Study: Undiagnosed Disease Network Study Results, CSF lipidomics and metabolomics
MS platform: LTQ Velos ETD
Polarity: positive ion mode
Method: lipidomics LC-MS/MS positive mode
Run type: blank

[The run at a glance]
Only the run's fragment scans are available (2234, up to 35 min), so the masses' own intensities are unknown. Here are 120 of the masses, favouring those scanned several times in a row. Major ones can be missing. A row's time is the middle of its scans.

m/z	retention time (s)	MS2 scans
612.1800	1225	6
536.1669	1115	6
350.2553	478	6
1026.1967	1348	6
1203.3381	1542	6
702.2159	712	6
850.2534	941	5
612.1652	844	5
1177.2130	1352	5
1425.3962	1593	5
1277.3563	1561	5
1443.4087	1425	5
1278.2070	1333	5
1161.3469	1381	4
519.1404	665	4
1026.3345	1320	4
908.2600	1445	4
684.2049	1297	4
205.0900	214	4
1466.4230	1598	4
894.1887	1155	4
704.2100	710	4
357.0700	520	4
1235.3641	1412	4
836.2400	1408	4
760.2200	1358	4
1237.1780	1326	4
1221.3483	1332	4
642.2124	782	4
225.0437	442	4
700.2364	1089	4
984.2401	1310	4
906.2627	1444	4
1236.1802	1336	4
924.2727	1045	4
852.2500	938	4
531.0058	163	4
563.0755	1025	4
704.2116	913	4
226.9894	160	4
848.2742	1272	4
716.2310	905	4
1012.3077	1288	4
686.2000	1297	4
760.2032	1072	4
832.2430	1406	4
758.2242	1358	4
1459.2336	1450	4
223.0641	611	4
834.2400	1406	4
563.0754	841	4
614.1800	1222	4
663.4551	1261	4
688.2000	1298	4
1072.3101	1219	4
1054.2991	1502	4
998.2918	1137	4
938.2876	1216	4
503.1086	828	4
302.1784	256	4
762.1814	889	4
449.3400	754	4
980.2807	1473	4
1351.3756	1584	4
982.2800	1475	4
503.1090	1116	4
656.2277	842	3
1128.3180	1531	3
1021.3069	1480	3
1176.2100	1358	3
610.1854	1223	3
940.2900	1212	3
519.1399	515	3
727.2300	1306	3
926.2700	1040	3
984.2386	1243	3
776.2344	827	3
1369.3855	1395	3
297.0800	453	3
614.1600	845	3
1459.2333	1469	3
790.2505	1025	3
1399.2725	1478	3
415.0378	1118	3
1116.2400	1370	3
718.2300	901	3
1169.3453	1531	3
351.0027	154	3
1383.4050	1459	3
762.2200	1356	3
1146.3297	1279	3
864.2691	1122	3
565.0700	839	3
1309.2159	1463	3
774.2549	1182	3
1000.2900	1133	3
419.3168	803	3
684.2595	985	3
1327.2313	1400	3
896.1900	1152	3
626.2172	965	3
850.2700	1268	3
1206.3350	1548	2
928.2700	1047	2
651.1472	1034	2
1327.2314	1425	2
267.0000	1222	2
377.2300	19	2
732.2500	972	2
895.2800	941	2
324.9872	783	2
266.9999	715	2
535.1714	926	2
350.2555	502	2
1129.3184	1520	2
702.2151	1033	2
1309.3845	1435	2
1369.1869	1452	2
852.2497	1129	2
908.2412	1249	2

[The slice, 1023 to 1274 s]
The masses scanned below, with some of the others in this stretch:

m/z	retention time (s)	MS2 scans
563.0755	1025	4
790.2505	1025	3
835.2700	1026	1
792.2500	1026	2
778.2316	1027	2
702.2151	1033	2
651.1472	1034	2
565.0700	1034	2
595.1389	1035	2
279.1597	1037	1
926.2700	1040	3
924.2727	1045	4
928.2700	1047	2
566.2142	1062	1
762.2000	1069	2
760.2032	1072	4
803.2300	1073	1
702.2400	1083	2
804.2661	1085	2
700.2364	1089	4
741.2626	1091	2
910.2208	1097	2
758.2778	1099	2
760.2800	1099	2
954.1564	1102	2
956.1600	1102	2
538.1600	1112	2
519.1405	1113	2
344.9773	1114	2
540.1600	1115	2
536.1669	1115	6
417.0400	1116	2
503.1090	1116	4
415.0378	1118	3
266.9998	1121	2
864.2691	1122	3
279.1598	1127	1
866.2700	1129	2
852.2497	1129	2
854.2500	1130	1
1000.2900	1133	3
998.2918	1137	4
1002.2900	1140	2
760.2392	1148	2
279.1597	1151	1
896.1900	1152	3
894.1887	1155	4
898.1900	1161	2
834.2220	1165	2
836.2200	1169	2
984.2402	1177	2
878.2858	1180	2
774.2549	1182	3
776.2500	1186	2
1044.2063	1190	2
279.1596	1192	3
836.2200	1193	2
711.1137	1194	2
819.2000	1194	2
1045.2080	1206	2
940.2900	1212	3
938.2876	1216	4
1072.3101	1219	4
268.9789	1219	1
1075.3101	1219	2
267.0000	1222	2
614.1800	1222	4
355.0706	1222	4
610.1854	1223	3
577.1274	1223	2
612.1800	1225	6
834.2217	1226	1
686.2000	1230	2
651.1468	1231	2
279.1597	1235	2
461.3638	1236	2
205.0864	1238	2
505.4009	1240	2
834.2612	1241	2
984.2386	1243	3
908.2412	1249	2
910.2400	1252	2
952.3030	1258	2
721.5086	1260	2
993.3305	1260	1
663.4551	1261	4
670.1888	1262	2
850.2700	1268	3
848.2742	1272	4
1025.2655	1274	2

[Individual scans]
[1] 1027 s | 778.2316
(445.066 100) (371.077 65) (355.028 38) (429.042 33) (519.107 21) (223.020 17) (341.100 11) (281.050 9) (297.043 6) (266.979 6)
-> Likely siloxane background ion. This scan alone may not settle the call.

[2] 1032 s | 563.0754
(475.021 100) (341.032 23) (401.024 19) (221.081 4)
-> Likely siloxane background ion. This scan alone may not settle the call.

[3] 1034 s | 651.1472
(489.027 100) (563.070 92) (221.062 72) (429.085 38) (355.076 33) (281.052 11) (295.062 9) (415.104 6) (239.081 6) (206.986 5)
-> Likely siloxane background ion. This scan alone may not settle the call.

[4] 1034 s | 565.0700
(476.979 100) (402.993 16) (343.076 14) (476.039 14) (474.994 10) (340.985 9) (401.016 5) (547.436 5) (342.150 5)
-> Likely siloxane background ion. This scan alone may not settle the call.

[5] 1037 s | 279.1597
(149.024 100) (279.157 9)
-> Ion C16H23O4+, likely [M+H]+ of C16H22O4; structure open. Likely class: Benzene and substituted derivatives.
Structure candidates for C16H22O4 [M+H]+, most likely first: Dibutyl phthalate, CCCCOC(=O)c1ccccc1C(=O)OCCCC (29%); Diisobutyl phthalate, CC(C)COC(=O)c1ccccc1C(=O)OCC(C)C (7%); Octyl hydrogen phthalate, CCCCCCCCOC(=O)c1ccccc1C(=O)O (7%); other (57%)
Peak formulas, by exact mass: 279.157 C16H23O4+ precursor; 149.024 C8H5O3+

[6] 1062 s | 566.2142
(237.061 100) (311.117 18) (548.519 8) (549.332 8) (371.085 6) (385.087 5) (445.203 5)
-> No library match. Tentative formulas, best first: C24H37N3NaO9S+, score 0.09.

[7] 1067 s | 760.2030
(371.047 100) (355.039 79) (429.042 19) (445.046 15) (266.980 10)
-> Likely siloxane background ion. This scan alone may not settle the call.

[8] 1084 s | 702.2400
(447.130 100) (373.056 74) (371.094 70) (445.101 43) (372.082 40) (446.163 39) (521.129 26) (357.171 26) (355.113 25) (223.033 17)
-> Likely siloxane background ion. This scan alone may not settle the call.

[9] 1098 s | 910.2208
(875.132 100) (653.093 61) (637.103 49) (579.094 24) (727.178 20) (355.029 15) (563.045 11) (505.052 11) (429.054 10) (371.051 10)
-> Likely siloxane background ion. This scan alone may not settle the call.

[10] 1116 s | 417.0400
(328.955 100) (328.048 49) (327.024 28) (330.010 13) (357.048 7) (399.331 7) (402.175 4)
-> Likely inorganic or metal-containing ion. This scan alone may not settle the call.

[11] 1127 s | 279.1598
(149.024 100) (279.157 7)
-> Ion C16H23O4+, likely [M+H]+ of C16H22O4; structure open. Likely class: Benzene and substituted derivatives.
Structure candidates for C16H22O4 [M+H]+, most likely first: Diisobutyl phthalate, CC(C)COC(=O)c1ccccc1C(=O)OCC(C)C (29%); Dibutyl phthalate, CCCCOC(=O)c1ccccc1C(=O)OCCCC (6%); 2-(2-methylheptoxycarbonyl)benzoic acid, CCCCCC(C)COC(=O)c1ccccc1C(=O)O (4%); 2-Methyl butyl propyl phthalate, CCCOC(=O)c1ccccc1C(=O)OCC(C)CC (4%); Octyl hydrogen phthalate, CCCCCCCCOC(=O)c1ccccc1C(=O)O (3%); other (54%)
Peak formulas, by exact mass: 279.157 C16H23O4+ precursor; 149.024 C8H5O3+

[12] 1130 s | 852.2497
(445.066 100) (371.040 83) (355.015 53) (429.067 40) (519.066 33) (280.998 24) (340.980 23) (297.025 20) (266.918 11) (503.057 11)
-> Likely siloxane background ion. This scan alone may not settle the call.

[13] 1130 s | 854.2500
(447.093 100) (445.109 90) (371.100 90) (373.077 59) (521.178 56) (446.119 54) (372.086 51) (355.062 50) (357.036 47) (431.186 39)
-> Likely siloxane background ion. This scan alone may not settle the call.

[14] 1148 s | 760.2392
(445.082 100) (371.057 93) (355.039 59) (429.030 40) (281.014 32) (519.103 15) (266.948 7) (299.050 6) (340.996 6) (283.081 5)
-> Likely siloxane background ion. This scan alone may not settle the call.

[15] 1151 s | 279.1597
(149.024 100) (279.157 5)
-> Ion C16H23O4+, likely [M+H]+ of C16H22O4; structure open. Likely class: Benzene and substituted derivatives.
Structure candidates for C16H22O4 [M+H]+, most likely first: Dibutyl phthalate, CCCCOC(=O)c1ccccc1C(=O)OCCCC (26%); Octyl hydrogen phthalate, CCCCCCCCOC(=O)c1ccccc1C(=O)O (7%); Diisobutyl phthalate, CC(C)COC(=O)c1ccccc1C(=O)OCC(C)C (5%); other (62%)
Peak formulas, by exact mass: 279.157 C16H23O4+ precursor; 149.024 C8H5O3+

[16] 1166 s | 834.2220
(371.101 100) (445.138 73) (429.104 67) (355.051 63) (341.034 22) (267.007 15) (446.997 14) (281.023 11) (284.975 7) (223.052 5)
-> Likely siloxane background ion. This scan alone may not settle the call.

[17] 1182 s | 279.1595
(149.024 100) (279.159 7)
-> Ion C16H23O4+, likely [M+H]+ of C16H22O4; structure open. Likely class: Benzene and substituted derivatives.
Structure candidates for C16H22O4 [M+H]+, most likely first: Dibutyl phthalate, CCCCOC(=O)c1ccccc1C(=O)OCCCC (29%); Octyl hydrogen phthalate, CCCCCCCCOC(=O)c1ccccc1C(=O)O (7%); Diisobutyl phthalate, CC(C)COC(=O)c1ccccc1C(=O)OCC(C)C (6%); other (58%)
Peak formulas, by exact mass: 279.159 C16H23O4+ precursor; 149.024 C8H5O3+

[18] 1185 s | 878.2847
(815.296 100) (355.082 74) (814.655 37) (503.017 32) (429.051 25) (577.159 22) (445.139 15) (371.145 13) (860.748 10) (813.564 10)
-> Likely siloxane background ion. This scan alone may not settle the call.

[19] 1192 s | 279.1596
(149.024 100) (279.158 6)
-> Ion C16H23O4+, likely [M+H]+ of C16H22O4; structure open. Likely class: Benzene and substituted derivatives.
Structure candidates for C16H22O4 [M+H]+, most likely first: Octyl hydrogen phthalate, CCCCCCCCOC(=O)c1ccccc1C(=O)O (15%); Diisobutyl phthalate, CC(C)COC(=O)c1ccccc1C(=O)OCC(C)C (6%); Dibutyl phthalate, CCCCOC(=O)c1ccccc1C(=O)OCCCC (6%); other (73%)
Peak formulas, by exact mass: 279.158 C16H23O4+ precursor; 149.024 C8H5O3+

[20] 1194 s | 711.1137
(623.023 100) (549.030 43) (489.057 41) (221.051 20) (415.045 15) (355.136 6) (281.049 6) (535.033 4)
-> Likely siloxane background ion. This scan alone may not settle the call.

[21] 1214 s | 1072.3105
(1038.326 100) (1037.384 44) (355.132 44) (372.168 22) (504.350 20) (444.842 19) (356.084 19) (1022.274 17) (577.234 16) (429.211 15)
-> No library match. No formula scored well. Neutral losses: H2S to 1038.326.

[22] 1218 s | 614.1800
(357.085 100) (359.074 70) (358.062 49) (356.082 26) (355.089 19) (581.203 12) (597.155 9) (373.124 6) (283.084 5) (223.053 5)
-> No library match. Tentative formulas, best first: C29H32N3O10S+, score 0.12.

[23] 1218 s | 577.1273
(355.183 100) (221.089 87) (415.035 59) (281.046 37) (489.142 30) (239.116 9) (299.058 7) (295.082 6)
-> Likely siloxane background ion. This scan alone may not settle the call.

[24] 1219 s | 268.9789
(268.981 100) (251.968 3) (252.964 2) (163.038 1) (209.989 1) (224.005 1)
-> Likely inorganic or metal-containing ion. This scan alone may not settle the call.

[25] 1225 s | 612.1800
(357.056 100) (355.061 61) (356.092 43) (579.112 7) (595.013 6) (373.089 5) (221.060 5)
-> Likely siloxane background ion. This scan alone may not settle the call.

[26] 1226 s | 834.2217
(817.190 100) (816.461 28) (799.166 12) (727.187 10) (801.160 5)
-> Likely siloxane background ion. This scan alone may not settle the call.

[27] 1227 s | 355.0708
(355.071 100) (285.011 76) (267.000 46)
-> Likely siloxane background ion.

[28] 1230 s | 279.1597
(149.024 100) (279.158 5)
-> Ion C16H23O4+, likely [M+H]+ of C16H22O4; structure open. Likely class: Benzene and substituted derivatives.
Structure candidates for C16H22O4 [M+H]+, most likely first: Dibutyl phthalate, CCCCOC(=O)c1ccccc1C(=O)OCCCC (26%); Octyl hydrogen phthalate, CCCCCCCCOC(=O)c1ccccc1C(=O)O (5%); Diisobutyl phthalate, CC(C)COC(=O)c1ccccc1C(=O)OCC(C)C (5%); other (64%)
Peak formulas, by exact mass: 279.158 C16H23O4+ precursor; 149.024 C8H5O3+

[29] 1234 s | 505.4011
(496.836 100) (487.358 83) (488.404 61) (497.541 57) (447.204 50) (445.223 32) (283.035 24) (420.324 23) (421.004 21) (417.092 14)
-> Ion formula probably C30H53N2O4+. This scan alone may not settle the call.

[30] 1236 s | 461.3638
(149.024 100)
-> Ion C29H49O4+, likely [M+H]+ of C29H48O4; structure open. Likely class: Benzene and substituted derivatives.
Structure candidates for C29H48O4 [M+H]+, most likely first: 1-O-decyl 2-O-undecyl benzene-1,2-dicarboxylate, CCCCCCCCCCCOC(=O)c1ccccc1C(=O)OCCCCCCCCCC (16%); 2-henicosoxycarbonylbenzoic acid, CCCCCCCCCCCCCCCCCCCCCOC(=O)c1ccccc1C(=O)O (10%); 2-O-heptan-2-yl 1-O-tetradecyl benzene-1,2-dicarboxylate, CCCCCCCCCCCCCCOC(=O)c1ccccc1C(=O)OC(C)CCCCC (3%); other (71%)
Peak formulas, by exact mass: 149.024 C8H5O3+

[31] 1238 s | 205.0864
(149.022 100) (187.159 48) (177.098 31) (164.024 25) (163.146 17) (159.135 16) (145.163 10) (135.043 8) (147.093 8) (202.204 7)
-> Ion formula C12H13O3+; adduct and structure open. This scan alone may not settle the call. Some main peaks are unassigned, so the spectrum may be mixed.

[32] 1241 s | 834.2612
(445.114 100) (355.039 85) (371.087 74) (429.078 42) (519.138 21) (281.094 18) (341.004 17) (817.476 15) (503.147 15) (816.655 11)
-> Likely siloxane background ion. This scan alone may not settle the call.

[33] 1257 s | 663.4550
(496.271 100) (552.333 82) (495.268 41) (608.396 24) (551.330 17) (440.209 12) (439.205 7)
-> Formula C42H63O4P, ion [M+H]+. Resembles Tris(2,4-di-tert-butylphenyl)phosphate (CC(C)(C)c1ccc(OP(=O)(Oc2ccc(C(C)(C)C)cc2C(C)(C)C)Oc2ccc(C(C)(C)C)cc2C(C)(C)C)c(C(C)(C)C)c1) but not peak for peak; possibly an isomer. Class: Organic acids and derivatives > Organic phosphoric acids and derivatives.
Peak formulas, by exact mass: 551.330 C34H48O4P+; 495.268 C30H40O4P+; 439.205 C26H32O4P+

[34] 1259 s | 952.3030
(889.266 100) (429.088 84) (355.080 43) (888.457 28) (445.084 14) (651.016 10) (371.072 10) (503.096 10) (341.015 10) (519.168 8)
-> Likely siloxane background ion. This scan alone may not settle the call.

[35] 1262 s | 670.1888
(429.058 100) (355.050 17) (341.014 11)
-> Likely siloxane background ion. This scan alone may not settle the call.

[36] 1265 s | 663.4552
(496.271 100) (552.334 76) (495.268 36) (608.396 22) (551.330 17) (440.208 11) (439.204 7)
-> Tentative: Tris(2,4-di-tert-butylphenyl)phosphate (C42H63O4P, [M+H]+), CC(C)(C)c1ccc(OP(=O)(Oc2ccc(C(C)(C)C)cc2C(C)(C)C)Oc2ccc(C(C)(C)C)cc2C(C)(C)C)c(C(C)(C)C)c1, or a close isomer. Belongs to Organic phosphoric acids and derivatives.
Peak formulas, by exact mass: 551.330 C34H48O4P+; 495.268 C30H40O4P+; 439.204 C26H32O4P+

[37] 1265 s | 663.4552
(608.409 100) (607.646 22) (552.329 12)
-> Ion formula probably C42H64O4P+. This scan alone may not settle the call.

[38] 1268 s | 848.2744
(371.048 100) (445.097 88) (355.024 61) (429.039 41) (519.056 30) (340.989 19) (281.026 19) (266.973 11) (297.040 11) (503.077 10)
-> Likely siloxane background ion. This scan alone may not settle the call.

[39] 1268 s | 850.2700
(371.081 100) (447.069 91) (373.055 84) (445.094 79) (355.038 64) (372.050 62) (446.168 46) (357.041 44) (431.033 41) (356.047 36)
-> Likely siloxane background ion. This scan alone may not settle the call.

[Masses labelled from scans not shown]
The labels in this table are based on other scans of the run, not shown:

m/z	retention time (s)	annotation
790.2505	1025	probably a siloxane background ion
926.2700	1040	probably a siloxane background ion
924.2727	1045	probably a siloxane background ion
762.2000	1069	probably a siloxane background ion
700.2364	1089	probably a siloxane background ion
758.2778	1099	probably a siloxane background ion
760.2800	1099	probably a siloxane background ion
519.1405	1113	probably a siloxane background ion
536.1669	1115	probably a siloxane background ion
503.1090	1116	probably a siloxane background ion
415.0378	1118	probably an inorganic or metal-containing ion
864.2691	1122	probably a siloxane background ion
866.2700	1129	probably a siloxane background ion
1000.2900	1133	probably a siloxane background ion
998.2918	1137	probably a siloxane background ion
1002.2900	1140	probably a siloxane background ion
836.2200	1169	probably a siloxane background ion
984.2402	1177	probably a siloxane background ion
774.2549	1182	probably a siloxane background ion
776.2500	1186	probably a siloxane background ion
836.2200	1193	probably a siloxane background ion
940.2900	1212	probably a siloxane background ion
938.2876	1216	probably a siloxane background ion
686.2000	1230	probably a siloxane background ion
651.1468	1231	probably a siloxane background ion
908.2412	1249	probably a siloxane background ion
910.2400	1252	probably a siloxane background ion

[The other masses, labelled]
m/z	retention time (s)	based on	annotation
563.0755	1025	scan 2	probably a siloxane background ion
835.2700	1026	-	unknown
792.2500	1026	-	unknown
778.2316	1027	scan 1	probably a siloxane background ion
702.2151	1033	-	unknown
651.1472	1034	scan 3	probably a siloxane background ion
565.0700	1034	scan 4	probably a siloxane background ion
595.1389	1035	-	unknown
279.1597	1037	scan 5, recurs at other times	probably C16H22O4 [M+H]+ (perhaps background, or a peak's tail)
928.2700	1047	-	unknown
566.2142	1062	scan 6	unknown
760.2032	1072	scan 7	probably a siloxane background ion
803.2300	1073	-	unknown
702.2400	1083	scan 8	probably a siloxane background ion
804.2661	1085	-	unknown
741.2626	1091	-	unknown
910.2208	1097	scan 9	probably a siloxane background ion
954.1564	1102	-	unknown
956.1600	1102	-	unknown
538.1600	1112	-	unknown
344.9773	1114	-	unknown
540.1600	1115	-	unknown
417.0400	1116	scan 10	probably an inorganic or metal-containing ion
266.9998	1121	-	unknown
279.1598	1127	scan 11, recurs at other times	probably C16H22O4 [M+H]+ (perhaps background, or a peak's tail)
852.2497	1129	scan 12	probably a siloxane background ion
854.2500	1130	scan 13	probably a siloxane background ion
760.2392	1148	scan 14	probably a siloxane background ion
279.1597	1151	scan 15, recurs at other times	probably C16H22O4 [M+H]+ (perhaps background, or a peak's tail)
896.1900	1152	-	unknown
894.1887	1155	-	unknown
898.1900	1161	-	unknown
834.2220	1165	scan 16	probably a siloxane background ion
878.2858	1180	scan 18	probably a siloxane background ion
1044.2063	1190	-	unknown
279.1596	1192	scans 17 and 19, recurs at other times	probably C16H22O4 [M+H]+ (perhaps background, or a peak's tail)
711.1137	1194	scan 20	probably a siloxane background ion
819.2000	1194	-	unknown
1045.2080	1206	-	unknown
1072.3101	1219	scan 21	unknown
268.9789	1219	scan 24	probably an inorganic or metal-containing ion
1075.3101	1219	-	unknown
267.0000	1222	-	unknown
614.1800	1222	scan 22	unknown
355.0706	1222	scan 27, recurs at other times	probably a siloxane background ion (perhaps background, or a peak's tail)
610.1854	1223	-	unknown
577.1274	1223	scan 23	probably a siloxane background ion
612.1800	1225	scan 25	probably a siloxane background ion
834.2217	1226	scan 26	probably a siloxane background ion
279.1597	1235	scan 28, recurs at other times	probably C16H22O4 [M+H]+ (perhaps background, or a peak's tail)
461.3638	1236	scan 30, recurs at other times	probably C29H48O4 [M+H]+ (perhaps background, or a peak's tail)
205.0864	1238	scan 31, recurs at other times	probably C12H13O3+ (the spectrum may be mixed) (perhaps background, or a peak's tail)
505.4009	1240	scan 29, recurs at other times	tentatively C30H53N2O4+ (perhaps background, or a peak's tail)
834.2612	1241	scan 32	probably a siloxane background ion
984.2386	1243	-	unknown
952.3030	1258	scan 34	probably a siloxane background ion
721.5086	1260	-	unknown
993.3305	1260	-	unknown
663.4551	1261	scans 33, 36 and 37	tentatively Tris(2,4-di-tert-butylphenyl)phosphate or an isomer, C42H63O4P [M+H]+, usually a lab contaminant
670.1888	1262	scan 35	probably a siloxane background ion
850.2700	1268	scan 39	probably a siloxane background ion
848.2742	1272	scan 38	probably a siloxane background ion
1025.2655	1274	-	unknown